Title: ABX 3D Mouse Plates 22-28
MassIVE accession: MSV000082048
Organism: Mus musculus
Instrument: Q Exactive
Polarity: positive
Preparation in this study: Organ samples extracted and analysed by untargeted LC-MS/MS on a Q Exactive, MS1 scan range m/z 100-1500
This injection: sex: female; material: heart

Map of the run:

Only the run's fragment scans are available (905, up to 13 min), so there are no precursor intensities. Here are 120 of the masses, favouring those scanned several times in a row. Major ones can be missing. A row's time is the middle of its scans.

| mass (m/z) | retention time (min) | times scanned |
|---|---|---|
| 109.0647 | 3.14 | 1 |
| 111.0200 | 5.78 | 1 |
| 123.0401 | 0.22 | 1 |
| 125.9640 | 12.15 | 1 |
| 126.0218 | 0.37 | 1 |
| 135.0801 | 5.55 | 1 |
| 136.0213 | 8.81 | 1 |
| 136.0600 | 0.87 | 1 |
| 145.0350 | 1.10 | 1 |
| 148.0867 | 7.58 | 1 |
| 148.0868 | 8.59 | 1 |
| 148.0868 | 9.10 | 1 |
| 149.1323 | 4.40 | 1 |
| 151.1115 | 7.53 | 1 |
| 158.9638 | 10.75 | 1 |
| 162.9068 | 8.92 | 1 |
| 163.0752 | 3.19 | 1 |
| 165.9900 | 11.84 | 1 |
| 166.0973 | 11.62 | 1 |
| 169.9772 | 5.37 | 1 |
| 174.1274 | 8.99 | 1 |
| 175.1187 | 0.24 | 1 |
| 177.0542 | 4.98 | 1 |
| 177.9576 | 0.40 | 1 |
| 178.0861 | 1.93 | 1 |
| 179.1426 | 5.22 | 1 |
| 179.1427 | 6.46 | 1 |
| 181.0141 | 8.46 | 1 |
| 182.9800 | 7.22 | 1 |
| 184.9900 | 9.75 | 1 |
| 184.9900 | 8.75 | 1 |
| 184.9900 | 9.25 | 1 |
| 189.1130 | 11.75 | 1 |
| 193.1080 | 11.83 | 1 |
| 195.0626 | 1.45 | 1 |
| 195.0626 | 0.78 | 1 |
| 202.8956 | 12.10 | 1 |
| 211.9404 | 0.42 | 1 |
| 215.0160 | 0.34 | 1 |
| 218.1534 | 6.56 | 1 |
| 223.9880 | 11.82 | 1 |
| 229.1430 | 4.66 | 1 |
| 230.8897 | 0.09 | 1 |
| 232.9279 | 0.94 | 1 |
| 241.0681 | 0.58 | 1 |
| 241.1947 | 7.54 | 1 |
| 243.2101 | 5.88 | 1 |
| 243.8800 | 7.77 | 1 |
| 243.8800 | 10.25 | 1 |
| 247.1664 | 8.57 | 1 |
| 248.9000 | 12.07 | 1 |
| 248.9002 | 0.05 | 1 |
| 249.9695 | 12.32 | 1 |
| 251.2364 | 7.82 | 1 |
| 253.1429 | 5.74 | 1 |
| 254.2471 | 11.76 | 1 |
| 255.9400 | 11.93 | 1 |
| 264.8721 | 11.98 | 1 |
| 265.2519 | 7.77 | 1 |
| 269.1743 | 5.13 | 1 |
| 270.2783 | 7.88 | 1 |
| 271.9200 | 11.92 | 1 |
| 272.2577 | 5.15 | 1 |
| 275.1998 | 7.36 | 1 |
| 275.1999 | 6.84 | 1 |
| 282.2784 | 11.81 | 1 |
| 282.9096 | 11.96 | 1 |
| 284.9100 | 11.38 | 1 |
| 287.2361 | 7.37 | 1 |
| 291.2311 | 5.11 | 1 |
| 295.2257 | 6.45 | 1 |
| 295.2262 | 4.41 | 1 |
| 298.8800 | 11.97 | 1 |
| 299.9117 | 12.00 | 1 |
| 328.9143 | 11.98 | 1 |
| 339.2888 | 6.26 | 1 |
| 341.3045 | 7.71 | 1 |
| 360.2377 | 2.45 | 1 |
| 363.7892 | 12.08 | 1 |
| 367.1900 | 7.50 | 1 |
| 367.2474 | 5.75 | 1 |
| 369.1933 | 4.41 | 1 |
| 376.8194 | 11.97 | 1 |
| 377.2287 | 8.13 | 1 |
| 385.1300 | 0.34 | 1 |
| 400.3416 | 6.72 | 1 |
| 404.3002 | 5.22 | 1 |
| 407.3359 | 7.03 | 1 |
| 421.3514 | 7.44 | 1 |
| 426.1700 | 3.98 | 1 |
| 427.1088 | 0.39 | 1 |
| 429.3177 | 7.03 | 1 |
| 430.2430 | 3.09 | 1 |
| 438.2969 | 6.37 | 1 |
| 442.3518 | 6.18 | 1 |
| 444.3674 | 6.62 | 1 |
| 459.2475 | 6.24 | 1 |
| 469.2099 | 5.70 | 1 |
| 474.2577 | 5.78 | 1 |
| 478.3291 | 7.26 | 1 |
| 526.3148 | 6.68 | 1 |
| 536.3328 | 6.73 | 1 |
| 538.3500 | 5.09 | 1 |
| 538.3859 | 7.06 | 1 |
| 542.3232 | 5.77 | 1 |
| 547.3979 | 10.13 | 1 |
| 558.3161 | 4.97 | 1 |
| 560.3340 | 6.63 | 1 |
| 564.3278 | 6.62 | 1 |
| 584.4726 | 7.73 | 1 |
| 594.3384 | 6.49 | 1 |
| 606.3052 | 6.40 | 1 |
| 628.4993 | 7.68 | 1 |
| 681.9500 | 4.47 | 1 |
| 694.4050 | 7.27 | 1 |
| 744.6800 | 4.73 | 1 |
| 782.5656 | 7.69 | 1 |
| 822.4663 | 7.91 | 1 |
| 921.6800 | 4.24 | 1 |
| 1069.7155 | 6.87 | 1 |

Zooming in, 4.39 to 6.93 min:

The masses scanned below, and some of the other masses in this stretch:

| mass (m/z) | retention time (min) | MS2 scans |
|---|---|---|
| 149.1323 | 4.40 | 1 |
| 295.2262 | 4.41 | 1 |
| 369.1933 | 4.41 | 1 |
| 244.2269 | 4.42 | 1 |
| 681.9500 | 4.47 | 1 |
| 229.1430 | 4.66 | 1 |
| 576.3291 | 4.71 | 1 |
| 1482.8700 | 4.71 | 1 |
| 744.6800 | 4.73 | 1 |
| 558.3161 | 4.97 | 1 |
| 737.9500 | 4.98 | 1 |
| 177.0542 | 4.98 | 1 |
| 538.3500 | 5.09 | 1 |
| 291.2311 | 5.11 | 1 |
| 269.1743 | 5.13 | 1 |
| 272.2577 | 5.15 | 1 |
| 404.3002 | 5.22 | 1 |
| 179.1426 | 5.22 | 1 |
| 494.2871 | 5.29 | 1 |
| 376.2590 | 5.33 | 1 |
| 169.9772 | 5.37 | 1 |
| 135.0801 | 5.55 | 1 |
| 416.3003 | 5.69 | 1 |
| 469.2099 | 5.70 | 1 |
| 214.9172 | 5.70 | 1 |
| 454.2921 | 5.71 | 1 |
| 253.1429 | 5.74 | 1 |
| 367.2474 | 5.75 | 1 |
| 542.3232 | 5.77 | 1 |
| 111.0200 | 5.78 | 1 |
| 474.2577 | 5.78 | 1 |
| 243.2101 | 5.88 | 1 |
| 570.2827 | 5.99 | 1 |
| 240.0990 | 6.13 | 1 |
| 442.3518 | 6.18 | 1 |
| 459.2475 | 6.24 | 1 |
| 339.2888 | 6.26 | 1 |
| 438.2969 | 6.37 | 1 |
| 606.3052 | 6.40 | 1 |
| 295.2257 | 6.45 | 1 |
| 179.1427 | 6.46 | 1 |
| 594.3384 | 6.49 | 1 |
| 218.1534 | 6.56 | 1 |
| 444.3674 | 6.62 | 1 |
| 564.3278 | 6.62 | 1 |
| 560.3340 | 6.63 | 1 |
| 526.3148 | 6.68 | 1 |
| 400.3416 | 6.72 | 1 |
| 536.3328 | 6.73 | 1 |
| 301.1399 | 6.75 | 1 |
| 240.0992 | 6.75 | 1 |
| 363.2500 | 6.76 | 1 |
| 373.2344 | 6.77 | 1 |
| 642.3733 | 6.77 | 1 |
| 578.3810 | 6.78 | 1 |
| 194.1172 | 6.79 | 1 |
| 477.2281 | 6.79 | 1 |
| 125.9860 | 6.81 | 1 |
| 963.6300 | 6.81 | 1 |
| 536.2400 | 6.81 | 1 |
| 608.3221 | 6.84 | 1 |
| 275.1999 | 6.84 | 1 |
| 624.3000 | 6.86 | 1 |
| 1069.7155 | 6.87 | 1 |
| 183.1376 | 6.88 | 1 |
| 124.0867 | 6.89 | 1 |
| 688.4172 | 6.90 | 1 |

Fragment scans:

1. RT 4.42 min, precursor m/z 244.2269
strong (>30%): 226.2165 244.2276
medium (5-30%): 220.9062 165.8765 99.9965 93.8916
Ion C14H30NO2+, likely [M+H]+ of C14H29NO2; structure open.
Annotated peaks:
- 226.2165 C14H28NO+ (loss of H2O)
- 244.2276 C14H30NO2+ (precursor)
Possible structures for C14H29NO2 [M+H]+ (probability):
- 3-dehydrotetradecasphinganine, CCCCCCCCCCCC(=O)C(N)CO: 0.12
- something else: 0.88

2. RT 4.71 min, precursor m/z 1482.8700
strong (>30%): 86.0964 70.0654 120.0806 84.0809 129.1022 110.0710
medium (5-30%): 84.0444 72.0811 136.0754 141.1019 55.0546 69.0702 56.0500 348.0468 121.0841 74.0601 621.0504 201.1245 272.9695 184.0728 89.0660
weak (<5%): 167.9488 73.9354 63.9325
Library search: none. Formula: undetermined. Low-mass fragments fit 129.1022 C6H13N2O+, 120.0806 C8H10N+, 110.0710 C5H8N3+, 86.0964 C5H12N+, 84.0809 C5H10N+, 84.0444 C4H6NO+, 74.0601 C3H8NO+, 72.0811 C4H10N+, 70.0654 C4H8N+, 69.0702 C5H9+, 56.0500 C3H6N+, 55.0546 C4H7+. Possible markers: 120.0806 (phenylalanine immonium), 110.0710 (histidine immonium), 84.0809 (lysine or pipecolate immonium).

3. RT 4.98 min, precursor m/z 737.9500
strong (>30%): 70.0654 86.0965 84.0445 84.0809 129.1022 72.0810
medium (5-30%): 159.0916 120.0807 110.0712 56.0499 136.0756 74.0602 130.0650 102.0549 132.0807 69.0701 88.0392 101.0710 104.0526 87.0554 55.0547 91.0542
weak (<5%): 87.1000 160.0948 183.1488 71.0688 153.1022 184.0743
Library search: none. Formula: undetermined. Low-mass fragments fit 159.0916 C10H11N2+, 136.0756 C8H10NO+, 132.0807 C9H10N+, 130.0650 C9H8N+, 129.1022 C6H13N2O+, 120.0807 C8H10N+, 110.0712 C5H8N3+, 102.0549 C4H8NO2+, 101.0710 C4H9N2O+, 91.0542 C7H7+, 88.0392 C3H6NO2+, 87.0554 C3H7N2O+, 86.0965 C5H12N+, 84.0809 C5H10N+, 84.0445 C4H6NO+, 74.0602 C3H8NO+, 72.0810 C4H10N+, 70.0654 C4H8N+, 69.0701 C5H9+, 56.0499 C3H6N+, 55.0547 C4H7+. Possible markers: 159.0916 (tryptophan immonium), 136.0756 (tyrosine immonium), 130.0650 (indole methylene).

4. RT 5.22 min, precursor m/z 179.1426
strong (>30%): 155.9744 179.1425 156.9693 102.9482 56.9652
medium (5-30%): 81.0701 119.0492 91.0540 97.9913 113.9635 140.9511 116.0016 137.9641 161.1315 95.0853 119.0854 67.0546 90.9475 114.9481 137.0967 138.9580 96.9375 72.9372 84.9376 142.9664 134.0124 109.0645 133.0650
Ion C12H19O+, likely [M+H]+ of C12H18O; structure open. Much of the strong signal is not assigned to this ion.

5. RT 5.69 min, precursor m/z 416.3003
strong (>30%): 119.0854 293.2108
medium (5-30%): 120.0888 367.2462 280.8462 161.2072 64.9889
Ion formula probably C22H42NO6+. This ion alone may not settle the call.
Annotated peaks:
- 119.0854 C9H11+
- 367.2462 C21H35O5+

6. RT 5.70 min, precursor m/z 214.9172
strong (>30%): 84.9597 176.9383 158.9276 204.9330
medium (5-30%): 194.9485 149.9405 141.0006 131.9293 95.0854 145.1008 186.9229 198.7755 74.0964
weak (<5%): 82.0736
Reads as inorganic or metal-containing ion.

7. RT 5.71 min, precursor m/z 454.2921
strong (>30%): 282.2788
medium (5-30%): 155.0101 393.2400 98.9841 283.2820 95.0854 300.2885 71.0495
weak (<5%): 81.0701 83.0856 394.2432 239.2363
Probably LPE 16:0, C21H44NO7P, as [M+H]+.
Annotated peaks:
- 71.0495 C4H7O+
- 81.0701 C6H9+
- 95.0854 C7H11+
- 98.9841 H4O4P+
- 155.0101 C3H8O5P+
- 282.2788 C18H36NO+
- 300.2885 C18H38NO2+
- 393.2400 C19H38O6P+ (loss of C2H7NO)

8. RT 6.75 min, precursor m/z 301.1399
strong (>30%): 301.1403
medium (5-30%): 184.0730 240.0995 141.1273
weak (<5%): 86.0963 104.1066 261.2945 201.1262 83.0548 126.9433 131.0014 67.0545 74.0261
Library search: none. Formula: undetermined. Low-mass fragments fit 141.1273 C9H17O+, 104.1066 C5H14NO+, 86.0963 C5H12N+, 67.0545 C5H7+. Possible markers: 104.1066 (choline).

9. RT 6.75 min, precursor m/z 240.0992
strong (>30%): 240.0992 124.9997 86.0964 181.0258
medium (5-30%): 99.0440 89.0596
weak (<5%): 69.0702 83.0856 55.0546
Tentatively C[N+](C)(C)CCOP(=O)(O)OCCC=O or a related isomer (C8H19NO5P, [M]+).
Annotated peaks:
- 69.0702 C5H9+
- 83.0856 C6H11+
- 86.0964 C5H12N+
- 89.0596 C4H9O2+
- 99.0440 C5H7O2+
- 124.9997 C2H6O4P+
- 181.0258 C5H10O5P+ (loss of C3H9N)
- 240.0992 C8H19NO5P+ (precursor)

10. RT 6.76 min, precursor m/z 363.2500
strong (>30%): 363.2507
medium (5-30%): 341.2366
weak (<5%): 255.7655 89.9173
Ion formula probably C20H36NaO4+.

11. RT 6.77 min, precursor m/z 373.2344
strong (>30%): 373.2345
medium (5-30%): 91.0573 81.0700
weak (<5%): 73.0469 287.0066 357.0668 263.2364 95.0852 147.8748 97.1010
Ion formula probably C21H34NaO4+. This scan alone may not settle the call.

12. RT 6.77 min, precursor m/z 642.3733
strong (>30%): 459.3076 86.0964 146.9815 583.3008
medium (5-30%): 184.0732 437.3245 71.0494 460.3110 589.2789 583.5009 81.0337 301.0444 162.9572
Ion formula probably C31H58NNaO9P+.
Annotated peaks:
- 71.0494 C4H7O+
- 81.0337 C5H5O+
- 86.0964 C5H12N+
- 146.9815 C2H5NaO4P+
- 301.0444 C10H15NaO7P+
- 583.3008 C28H49NaO9P+ (loss of C3H9N)

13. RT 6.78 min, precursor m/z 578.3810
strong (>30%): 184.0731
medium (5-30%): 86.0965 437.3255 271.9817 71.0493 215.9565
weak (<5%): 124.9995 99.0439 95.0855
Ion C29H57NO8P+, likely [M+H]+ of C29H56NO8P; structure open.
Annotated peaks:
- 71.0493 C4H7O+
- 86.0965 C5H12N+
- 99.0439 C5H7O2+
- 124.9995 C2H6O4P+
- 184.0731 C5H15NO4P+
- 437.3255 C26H45O5+

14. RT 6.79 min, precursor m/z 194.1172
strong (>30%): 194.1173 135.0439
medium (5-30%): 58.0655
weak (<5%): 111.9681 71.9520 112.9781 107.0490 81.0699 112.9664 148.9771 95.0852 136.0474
Tentatively (4-carboxyphenyl)methyl-trimethylazanium, C[N+](C)(C)Cc1ccc(C(=O)O)cc1 (C11H16NO2, [M]+).
Annotated peaks:
- 58.0655 C3H8N+
- 81.0699 C6H9+
- 107.0490 C7H7O+ (loss of C4H9NO)
- 135.0439 C8H7O2+ (loss of C3H9N)
- 194.1173 C11H16NO2+ (precursor)
Possible structures for C11H16NO2 [M]+ (probability):
- (4-carboxyphenyl)methyl-trimethylazanium, C[N+](C)(C)Cc1ccc(C(=O)O)cc1: 0.56
- (3-carboxyphenyl)methyl-trimethylazanium, C[N+](C)(C)Cc1cccc(C(=O)O)c1: 0.06
- something else: 0.38

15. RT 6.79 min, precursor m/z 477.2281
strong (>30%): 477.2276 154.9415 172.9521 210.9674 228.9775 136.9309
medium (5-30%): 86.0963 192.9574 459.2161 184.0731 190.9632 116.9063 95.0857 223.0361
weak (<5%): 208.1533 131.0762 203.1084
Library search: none. Formula: undetermined. Low-mass fragments fit 95.0857 C7H11+, 86.0963 C5H12N+.

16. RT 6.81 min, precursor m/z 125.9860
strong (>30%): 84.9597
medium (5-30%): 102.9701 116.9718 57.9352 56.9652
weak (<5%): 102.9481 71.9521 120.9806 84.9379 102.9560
Reads as inorganic or metal-containing ion.

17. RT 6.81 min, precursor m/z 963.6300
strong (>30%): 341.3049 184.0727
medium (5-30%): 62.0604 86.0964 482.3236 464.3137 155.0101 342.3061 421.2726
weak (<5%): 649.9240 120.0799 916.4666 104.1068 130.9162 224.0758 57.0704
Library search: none. Formula: undetermined. Low-mass fragments fit 86.0964 C5H12N+, 62.0604 C2H8NO+.

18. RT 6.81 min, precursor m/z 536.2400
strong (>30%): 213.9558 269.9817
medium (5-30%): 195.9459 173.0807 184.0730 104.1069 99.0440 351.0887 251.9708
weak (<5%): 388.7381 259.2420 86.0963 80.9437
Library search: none. Formula: undetermined. Low-mass fragments fit 104.1069 C5H14NO+, 99.0440 C5H7O2+.

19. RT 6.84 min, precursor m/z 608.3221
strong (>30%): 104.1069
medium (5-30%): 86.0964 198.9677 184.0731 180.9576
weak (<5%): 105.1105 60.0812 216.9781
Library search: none. Formula: undetermined. Low-mass fragments fit 104.1069 C5H14NO+, 86.0964 C5H12N+. Possible markers: 104.1069 (choline).

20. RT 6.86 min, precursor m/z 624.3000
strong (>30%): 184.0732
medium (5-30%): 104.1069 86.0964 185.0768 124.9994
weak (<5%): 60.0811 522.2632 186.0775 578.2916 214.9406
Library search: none. Formula: undetermined. Low-mass fragments fit 104.1069 C5H14NO+, 86.0964 C5H12N+. Possible markers: 104.1069 (choline).

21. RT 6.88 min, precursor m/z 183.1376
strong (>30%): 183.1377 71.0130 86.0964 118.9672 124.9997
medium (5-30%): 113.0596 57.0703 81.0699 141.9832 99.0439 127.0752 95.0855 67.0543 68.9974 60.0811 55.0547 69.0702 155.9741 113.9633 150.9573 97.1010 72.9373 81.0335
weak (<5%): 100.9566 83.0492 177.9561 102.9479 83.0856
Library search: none. Formula: undetermined. Precursor loses C4H8 to 127.0752. Low-mass fragments fit 127.0752 C7H11O2+, 113.0596 C6H9O2+, 99.0439 C5H7O2+, 97.1010 C7H13+, 95.0855 C7H11+, 83.0856 C6H11+, 83.0492 C5H7O+, 81.0699 C6H9+, 81.0335 C5H5O+, 71.0130 C3H3O2+, 69.0702 C5H9+, 67.0543 C5H7+, 60.0811 C3H10N+, 57.0703 C4H9+, 55.0547 C4H7+.

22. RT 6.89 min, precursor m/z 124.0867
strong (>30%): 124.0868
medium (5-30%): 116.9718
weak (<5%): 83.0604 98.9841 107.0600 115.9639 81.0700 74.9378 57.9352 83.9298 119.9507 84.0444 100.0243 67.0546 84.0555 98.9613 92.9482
Ion formula C6H10N3+; adduct and structure open.

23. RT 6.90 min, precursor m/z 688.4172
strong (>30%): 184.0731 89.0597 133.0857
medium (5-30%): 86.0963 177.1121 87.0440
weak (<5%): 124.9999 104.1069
Ion C35H63NO10P+, likely [M+H]+ of C35H62NO10P; structure open.
Annotated peaks:
- 86.0963 C5H12N+
- 87.0440 C4H7O2+
- 124.9999 C2H6O4P+
- 184.0731 C5H15NO4P+

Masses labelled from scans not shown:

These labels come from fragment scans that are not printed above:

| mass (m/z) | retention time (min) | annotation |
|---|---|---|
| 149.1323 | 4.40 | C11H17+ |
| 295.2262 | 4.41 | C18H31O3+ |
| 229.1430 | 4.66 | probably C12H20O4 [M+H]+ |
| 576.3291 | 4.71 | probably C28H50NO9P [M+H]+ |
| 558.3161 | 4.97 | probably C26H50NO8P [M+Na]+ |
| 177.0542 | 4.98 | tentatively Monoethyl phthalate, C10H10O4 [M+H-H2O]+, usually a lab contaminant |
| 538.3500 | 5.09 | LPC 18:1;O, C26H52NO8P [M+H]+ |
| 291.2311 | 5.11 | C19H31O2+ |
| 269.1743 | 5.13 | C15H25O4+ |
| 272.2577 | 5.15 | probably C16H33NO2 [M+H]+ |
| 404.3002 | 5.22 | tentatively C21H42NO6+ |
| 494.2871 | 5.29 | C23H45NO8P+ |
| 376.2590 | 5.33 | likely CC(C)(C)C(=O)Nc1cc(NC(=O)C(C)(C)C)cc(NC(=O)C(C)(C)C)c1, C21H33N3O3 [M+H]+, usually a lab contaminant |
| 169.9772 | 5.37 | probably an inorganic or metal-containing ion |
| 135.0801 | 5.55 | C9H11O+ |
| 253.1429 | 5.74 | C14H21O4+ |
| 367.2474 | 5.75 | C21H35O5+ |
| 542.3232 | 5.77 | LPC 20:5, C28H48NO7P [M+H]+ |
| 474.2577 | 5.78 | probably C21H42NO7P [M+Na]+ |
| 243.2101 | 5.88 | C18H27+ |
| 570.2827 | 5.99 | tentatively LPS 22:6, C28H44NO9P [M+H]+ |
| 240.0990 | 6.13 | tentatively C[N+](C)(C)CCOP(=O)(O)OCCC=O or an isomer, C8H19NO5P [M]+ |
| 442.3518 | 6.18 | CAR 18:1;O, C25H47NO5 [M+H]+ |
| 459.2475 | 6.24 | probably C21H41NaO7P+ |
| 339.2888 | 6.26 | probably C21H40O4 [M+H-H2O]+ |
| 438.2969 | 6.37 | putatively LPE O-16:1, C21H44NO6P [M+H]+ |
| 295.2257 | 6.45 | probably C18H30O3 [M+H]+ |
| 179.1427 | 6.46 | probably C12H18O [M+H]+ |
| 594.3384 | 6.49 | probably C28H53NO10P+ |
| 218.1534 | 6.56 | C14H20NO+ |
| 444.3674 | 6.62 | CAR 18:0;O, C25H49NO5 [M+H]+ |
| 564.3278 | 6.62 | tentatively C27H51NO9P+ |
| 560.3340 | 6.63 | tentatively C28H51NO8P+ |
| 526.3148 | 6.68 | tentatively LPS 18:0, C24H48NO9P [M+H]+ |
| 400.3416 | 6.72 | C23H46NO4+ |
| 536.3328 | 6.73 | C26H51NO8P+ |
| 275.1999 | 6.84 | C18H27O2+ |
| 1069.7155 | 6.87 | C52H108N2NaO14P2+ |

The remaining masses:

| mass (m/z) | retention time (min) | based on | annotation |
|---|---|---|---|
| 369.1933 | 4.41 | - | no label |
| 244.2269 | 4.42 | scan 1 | probably C14H29NO2 [M+H]+ |
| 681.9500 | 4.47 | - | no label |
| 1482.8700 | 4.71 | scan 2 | no label |
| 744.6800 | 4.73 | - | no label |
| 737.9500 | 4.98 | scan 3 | no label |
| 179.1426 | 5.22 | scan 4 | probably C12H18O [M+H]+ (the spectrum may be mixed) |
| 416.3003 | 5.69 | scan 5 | tentatively C22H42NO6+ |
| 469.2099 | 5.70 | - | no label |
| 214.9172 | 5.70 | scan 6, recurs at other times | probably an inorganic or metal-containing ion (perhaps background, or a peak's tail) |
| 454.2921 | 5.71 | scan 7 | likely LPE 16:0, C21H44NO7P [M+H]+ |
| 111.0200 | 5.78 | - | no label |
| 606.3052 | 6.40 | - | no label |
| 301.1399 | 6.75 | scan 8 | no label |
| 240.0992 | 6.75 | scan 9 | tentatively C[N+](C)(C)CCOP(=O)(O)OCCC=O or an isomer, C8H19NO5P [M]+ |
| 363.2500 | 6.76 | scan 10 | tentatively C20H36NaO4+ |
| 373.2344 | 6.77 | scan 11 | tentatively C21H34NaO4+ |
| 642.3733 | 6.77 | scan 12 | tentatively C31H58NNaO9P+ |
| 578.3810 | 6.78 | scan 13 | probably C29H56NO8P [M+H]+ |
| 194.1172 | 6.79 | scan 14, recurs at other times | tentatively (4-carboxyphenyl)methyl-trimethylazanium, C11H16NO2 [M]+, usually a lab contaminant (perhaps background, or a peak's tail) |
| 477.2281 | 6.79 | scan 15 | no label |
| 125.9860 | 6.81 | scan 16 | probably an inorganic or metal-containing ion |
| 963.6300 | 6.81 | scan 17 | no label |
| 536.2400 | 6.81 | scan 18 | no label |
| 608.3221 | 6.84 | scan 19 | no label |
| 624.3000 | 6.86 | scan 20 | no label |
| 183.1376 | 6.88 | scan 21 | no label |
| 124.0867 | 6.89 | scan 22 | probably C6H10N3+ |
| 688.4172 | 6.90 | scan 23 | probably C35H62NO10P [M+H]+ |